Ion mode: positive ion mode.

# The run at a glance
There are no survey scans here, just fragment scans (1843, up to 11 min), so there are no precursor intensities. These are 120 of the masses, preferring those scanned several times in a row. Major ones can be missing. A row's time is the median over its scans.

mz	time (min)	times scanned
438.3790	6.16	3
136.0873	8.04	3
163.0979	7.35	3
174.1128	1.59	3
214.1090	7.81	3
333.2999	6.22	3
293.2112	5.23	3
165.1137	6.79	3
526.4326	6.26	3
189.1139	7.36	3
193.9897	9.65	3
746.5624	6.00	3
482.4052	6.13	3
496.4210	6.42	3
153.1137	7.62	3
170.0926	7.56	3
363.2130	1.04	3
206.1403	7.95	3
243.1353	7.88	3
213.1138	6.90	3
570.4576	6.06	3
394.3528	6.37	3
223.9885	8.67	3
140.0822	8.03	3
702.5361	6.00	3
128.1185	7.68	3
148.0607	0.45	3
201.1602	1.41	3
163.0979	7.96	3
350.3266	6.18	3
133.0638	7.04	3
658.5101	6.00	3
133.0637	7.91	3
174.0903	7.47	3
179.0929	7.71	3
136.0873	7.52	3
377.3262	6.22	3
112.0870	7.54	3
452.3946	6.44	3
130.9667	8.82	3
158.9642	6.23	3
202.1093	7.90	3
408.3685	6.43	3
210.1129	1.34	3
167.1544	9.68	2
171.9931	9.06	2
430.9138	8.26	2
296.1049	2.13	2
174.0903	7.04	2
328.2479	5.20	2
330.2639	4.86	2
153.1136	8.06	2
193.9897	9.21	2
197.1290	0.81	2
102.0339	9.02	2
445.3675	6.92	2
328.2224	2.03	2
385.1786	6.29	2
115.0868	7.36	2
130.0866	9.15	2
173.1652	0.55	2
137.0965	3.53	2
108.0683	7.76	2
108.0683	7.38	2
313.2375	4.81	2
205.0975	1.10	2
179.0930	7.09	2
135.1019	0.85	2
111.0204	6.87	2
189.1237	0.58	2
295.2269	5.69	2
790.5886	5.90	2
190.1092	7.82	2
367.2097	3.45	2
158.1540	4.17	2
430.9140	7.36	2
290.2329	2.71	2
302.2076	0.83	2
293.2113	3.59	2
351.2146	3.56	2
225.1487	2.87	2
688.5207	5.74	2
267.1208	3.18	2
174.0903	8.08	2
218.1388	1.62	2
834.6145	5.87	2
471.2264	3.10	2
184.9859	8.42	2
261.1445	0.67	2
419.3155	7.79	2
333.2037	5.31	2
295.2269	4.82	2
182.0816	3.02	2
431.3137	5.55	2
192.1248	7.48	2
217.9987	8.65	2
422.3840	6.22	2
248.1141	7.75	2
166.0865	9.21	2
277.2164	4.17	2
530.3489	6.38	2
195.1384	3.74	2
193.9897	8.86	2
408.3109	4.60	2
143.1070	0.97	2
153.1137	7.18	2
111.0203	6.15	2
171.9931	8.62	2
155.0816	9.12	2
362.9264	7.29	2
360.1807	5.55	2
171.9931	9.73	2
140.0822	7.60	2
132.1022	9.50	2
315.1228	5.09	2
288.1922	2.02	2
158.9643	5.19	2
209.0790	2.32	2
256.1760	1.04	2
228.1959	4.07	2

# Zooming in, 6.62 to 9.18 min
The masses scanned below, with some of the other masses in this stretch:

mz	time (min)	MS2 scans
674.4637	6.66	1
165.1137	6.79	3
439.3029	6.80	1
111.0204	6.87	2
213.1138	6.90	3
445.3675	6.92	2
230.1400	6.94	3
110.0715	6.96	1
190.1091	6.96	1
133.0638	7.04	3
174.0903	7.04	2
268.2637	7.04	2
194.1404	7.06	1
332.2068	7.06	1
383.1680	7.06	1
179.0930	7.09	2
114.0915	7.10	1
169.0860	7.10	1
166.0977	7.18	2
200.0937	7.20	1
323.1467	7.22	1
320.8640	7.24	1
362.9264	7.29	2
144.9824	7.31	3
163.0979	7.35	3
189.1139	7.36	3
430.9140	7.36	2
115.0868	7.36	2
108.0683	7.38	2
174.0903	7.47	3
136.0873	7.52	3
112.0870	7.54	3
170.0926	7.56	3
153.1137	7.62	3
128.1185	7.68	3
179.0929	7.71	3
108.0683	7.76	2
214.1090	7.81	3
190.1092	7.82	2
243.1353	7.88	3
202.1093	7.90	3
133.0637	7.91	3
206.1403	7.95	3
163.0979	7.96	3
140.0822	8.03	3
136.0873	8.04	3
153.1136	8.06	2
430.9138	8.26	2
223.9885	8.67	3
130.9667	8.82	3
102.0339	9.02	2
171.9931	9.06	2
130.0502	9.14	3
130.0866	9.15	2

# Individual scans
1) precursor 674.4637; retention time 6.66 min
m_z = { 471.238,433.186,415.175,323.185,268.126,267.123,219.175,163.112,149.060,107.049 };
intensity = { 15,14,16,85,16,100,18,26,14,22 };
[M+NH4]+ of C39H60O8, probably CC(C)(C)c1cc(CCC(=O)OCC(CO)(CO)COC(=O)CCc2cc(C(C)(C)C)c(O)c(C(C)(C)C)c2)cc(C(C)(C)C)c1O. (p = 0.74). Likely class: Benzene and substituted derivatives.
Peak assignments: 433.186 = C23H29O8+; 323.185 = C18H27O5+; 267.123 = C14H19O5+; 219.175 = C15H23O+ (*Cc1cc(C(C)(C)C)c(O)c(C(C)(C)C)c1); 163.112 = C11H15O+; 149.060 = C9H9O2+; 107.049 = C7H7O+ hydroxybenzyl
Structure candidates for C39H60O8 [M+NH4]+, most likely first: CC(C)(C)c1cc(CCC(=O)OCC(CO)(CO)COC(=O)CCc2cc(C(C)(C)C)c(O)c(C(C)(C)C)c2)cc(C(C)(C)C)c1O (0.74); other (0.26)

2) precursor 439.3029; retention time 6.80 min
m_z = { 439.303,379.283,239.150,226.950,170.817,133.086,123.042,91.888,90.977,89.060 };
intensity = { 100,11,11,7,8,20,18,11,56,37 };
Precursor loses C2H4O2 to 379.283. Small ions: 133.086 C6H13O3+, 89.060 C4H9O2+. No formula scored well. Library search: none.

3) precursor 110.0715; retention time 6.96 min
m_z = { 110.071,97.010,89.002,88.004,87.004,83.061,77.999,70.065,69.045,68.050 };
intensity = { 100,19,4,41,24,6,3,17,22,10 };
Ion formula C5H8N3+; adduct and structure open. A better scan would help confirm this.

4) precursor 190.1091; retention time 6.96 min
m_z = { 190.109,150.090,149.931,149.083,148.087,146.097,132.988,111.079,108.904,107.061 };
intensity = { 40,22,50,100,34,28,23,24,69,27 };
Ion formula C9H12N5+; adduct and structure open. A better scan would help confirm this. (p = 0.92).
Peak assignments: 190.109 = C9H12N5+ precursor; 150.090 = C7H10N4+•; 149.083 = C7H9N4+ loss of C2H3N; 148.087 = C8H10N3+ loss of CH2N2; 107.061 = C6H7N2+ loss of C3H5N3

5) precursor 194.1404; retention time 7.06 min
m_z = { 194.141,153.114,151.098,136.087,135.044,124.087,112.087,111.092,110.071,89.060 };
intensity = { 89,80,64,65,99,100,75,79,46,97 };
Best ion formula, uncertain: C9H16N5+. (p = 0.56).
Peak assignments: 194.141 = C9H16N5+ precursor; 153.114 = C7H13N4+ loss of C2H3N; 151.098 = C7H11N4+ loss of C2H5N; 136.087 = C7H10N3+ loss of C2H6N2; 124.087 = C6H10N3+ loss of C3H6N2; 112.087 = C5H10N3+ loss of C4H6N2; 111.092 = C6H11N2+ loss of C3H5N3; 110.071 = C5H8N3+ loss of C4H8N2

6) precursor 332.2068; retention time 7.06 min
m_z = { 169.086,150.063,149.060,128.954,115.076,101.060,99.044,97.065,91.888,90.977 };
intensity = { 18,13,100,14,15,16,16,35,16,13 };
Best ion formula, uncertain: C16H30NO6+. A better scan would help confirm this. (p = 0.72).
Peak assignments: 169.086 = C9H13O3+; 149.060 = C9H9O2+; 115.076 = C6H11O2+; 101.060 = C5H9O2+; 99.044 = C5H7O2+; 97.065 = C6H9O+

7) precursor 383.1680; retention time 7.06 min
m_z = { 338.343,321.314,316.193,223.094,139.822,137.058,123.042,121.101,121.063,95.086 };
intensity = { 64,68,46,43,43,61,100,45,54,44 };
Best ion formula, uncertain: C17H28NaO8+. Another ion of the same compound would help confirm this.

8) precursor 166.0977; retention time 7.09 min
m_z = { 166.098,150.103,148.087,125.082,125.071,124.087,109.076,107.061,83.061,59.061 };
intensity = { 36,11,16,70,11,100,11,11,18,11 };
Likely formula C8H11N3O ([M+H]+, ion C8H12N3O+). (p = 0.88).
Peak assignments: 166.098 = C8H12N3O+ precursor; 148.087 = C8H10N3+ loss of H2O; 125.071 = C6H9N2O+ loss of C2H3N; 124.087 = C6H10N3+ loss of C2H2O; 109.076 = C6H9N2+ loss of C2H3NO; 107.061 = C6H7N2+ loss of C2H5NO; 83.061 = C4H7N2+ loss of C4H5NO; 59.061 = C2H7N2+
Structure candidates for C8H11N3O [M+H]+, most likely first: N-(2,5-dimethylpyrimidin-4-yl)acetamide, CC(=O)Nc1nc(C)ncc1C (in silico) (0.09); CC(=O)Nc1cnc(C)nc1C (in silico) (0.04); CC(=O)Nc1nc(C)cnc1C (in silico) (0.04); other (0.83)

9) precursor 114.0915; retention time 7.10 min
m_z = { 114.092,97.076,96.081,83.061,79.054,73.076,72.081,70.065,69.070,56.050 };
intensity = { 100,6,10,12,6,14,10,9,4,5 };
Likely formula C6H11NO ([M+H]+, ion C6H12NO+). (p = 0.77).
Peak assignments: 114.092 = C6H12NO+ precursor; 96.081 = C6H10N+ loss of H2O; 79.054 = C6H7+ loss of H2O + NH3; 72.081 = C4H10N+ loss of C2H2O; 70.065 = C4H8N+ loss of C2H4O; 69.070 = C5H9+ loss of CH3NO; 56.050 = C3H6N+ loss of C3H6O

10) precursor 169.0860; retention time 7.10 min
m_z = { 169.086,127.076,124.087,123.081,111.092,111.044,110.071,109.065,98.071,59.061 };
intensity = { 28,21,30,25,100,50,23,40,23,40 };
Precursor loses C2H2O to 127.076, CH2O2 to 123.081, C2H4O2 to 109.065. Small ions: 127.076 C7H11O2+, 124.087 C6H10N3+, 123.081 C8H11O+, 111.092 C6H11N2+, 111.044 C6H7O2+, 110.071 C5H8N3+, 109.065 C7H9O+, 98.071 C4H8N3+, 59.061 C2H7N2+. No formula scored well. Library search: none.

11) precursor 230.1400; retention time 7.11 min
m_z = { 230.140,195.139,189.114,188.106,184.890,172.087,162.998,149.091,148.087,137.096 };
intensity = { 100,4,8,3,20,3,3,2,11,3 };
Best ion formula, uncertain: C12H16N5+. This spectrum alone may not be enough to confirm it.

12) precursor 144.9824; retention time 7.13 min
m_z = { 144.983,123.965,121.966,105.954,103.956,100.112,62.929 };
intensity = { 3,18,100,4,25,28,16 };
Likely inorganic or metal-containing ion. (p = 0.80)

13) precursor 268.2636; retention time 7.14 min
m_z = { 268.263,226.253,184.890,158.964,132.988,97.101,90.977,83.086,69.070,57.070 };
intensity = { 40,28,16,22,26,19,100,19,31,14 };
Best ion formula, uncertain: C17H34NO+.

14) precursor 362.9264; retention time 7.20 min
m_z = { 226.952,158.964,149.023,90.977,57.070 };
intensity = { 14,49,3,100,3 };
Likely salt cluster ion. (p = 0.94)

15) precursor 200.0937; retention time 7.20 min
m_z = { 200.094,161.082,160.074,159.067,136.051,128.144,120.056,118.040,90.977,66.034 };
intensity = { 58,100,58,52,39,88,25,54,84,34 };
Best ion formula, uncertain: C10H10N5+. This spectrum alone may not be enough to confirm it. (p = 0.80).
Peak assignments: 200.094 = C10H10N5+ precursor; 161.082 = C8H9N4+ loss of C2HN; 160.074 = C8H8N4+•; 159.067 = C8H7N4+ loss of C2H3N; 120.056 = C6H6N3+ loss of C4H4N2; 118.040 = C6H4N3+ loss of C4H6N2; 66.034 = C4H4N+

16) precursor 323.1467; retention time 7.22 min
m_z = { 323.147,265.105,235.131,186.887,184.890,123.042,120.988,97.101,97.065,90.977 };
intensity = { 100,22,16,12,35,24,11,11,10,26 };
Best ion formula, uncertain: C15H24NaO6+. A better scan would help confirm this. (p = 0.75).
Peak assignments: 323.147 = C15H24NaO6+ precursor; 265.105 = C12H18NaO5+ loss of C3H6O; 235.131 = C12H20NaO3+ loss of C3H4O3; 123.042 = C5H8NaO2+; 97.101 = C7H13+; 97.065 = C6H9O+

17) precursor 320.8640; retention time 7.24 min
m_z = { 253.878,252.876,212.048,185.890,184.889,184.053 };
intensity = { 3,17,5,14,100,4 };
Likely inorganic or metal-containing ion. (p = 0.80)

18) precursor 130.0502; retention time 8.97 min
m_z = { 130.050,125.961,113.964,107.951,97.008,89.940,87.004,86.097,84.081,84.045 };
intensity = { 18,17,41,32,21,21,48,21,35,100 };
Likely formula C5H7NO3 ([M+H]+, ion C5H8NO3+). Much of the strong signal is not assigned to this ion.

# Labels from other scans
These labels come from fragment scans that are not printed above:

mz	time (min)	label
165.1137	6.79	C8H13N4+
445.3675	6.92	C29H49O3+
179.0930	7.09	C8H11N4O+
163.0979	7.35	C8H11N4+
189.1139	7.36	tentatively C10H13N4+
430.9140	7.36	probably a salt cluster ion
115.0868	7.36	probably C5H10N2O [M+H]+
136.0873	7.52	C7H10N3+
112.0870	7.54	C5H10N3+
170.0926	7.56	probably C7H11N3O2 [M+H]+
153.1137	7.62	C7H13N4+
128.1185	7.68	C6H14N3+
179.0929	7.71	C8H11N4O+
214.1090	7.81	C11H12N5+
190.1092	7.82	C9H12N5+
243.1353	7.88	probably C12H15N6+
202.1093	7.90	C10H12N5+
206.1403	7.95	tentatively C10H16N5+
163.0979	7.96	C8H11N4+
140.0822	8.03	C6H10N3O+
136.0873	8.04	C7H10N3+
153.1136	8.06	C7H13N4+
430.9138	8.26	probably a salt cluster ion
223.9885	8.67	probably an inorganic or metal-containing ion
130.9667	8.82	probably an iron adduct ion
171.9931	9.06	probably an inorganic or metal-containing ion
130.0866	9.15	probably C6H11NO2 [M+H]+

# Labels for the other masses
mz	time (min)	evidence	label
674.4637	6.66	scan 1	likely CC(C)(C)c1cc(CCC(=O)OCC(CO)(CO)COC(=O)CCc2cc(C(C)(C)C)c(O)c(C(C)(C)C)c2)cc(C(C)(C)C)c1O, C39H60O8 [M+NH4]+, usually a lab contaminant
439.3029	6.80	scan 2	unknown
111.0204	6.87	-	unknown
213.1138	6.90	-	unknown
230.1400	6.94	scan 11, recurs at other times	tentatively C12H16N5+ (perhaps background, or a peak's tail)
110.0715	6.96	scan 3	probably C5H8N3+
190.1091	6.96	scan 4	probably C9H12N5+
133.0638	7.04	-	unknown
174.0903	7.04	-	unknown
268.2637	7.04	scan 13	tentatively C17H34NO+
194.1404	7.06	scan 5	tentatively C9H16N5+
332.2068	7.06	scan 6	tentatively C16H30NO6+
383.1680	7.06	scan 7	tentatively C17H28NaO8+
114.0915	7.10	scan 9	probably C6H11NO [M+H]+
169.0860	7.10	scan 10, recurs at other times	unknown (perhaps background, or a peak's tail)
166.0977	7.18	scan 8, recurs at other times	probably C8H11N3O [M+H]+ (perhaps background, or a peak's tail)
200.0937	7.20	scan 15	tentatively C10H10N5+
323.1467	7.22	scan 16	tentatively C15H24NaO6+
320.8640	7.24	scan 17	probably an inorganic or metal-containing ion
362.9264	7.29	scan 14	probably a salt cluster ion
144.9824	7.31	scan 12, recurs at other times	probably an inorganic or metal-containing ion (perhaps background, or a peak's tail)
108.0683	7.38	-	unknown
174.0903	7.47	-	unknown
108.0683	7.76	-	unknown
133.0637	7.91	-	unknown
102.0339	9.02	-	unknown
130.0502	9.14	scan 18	probably C5H7NO3 [M+H]+ (the spectrum may be mixed)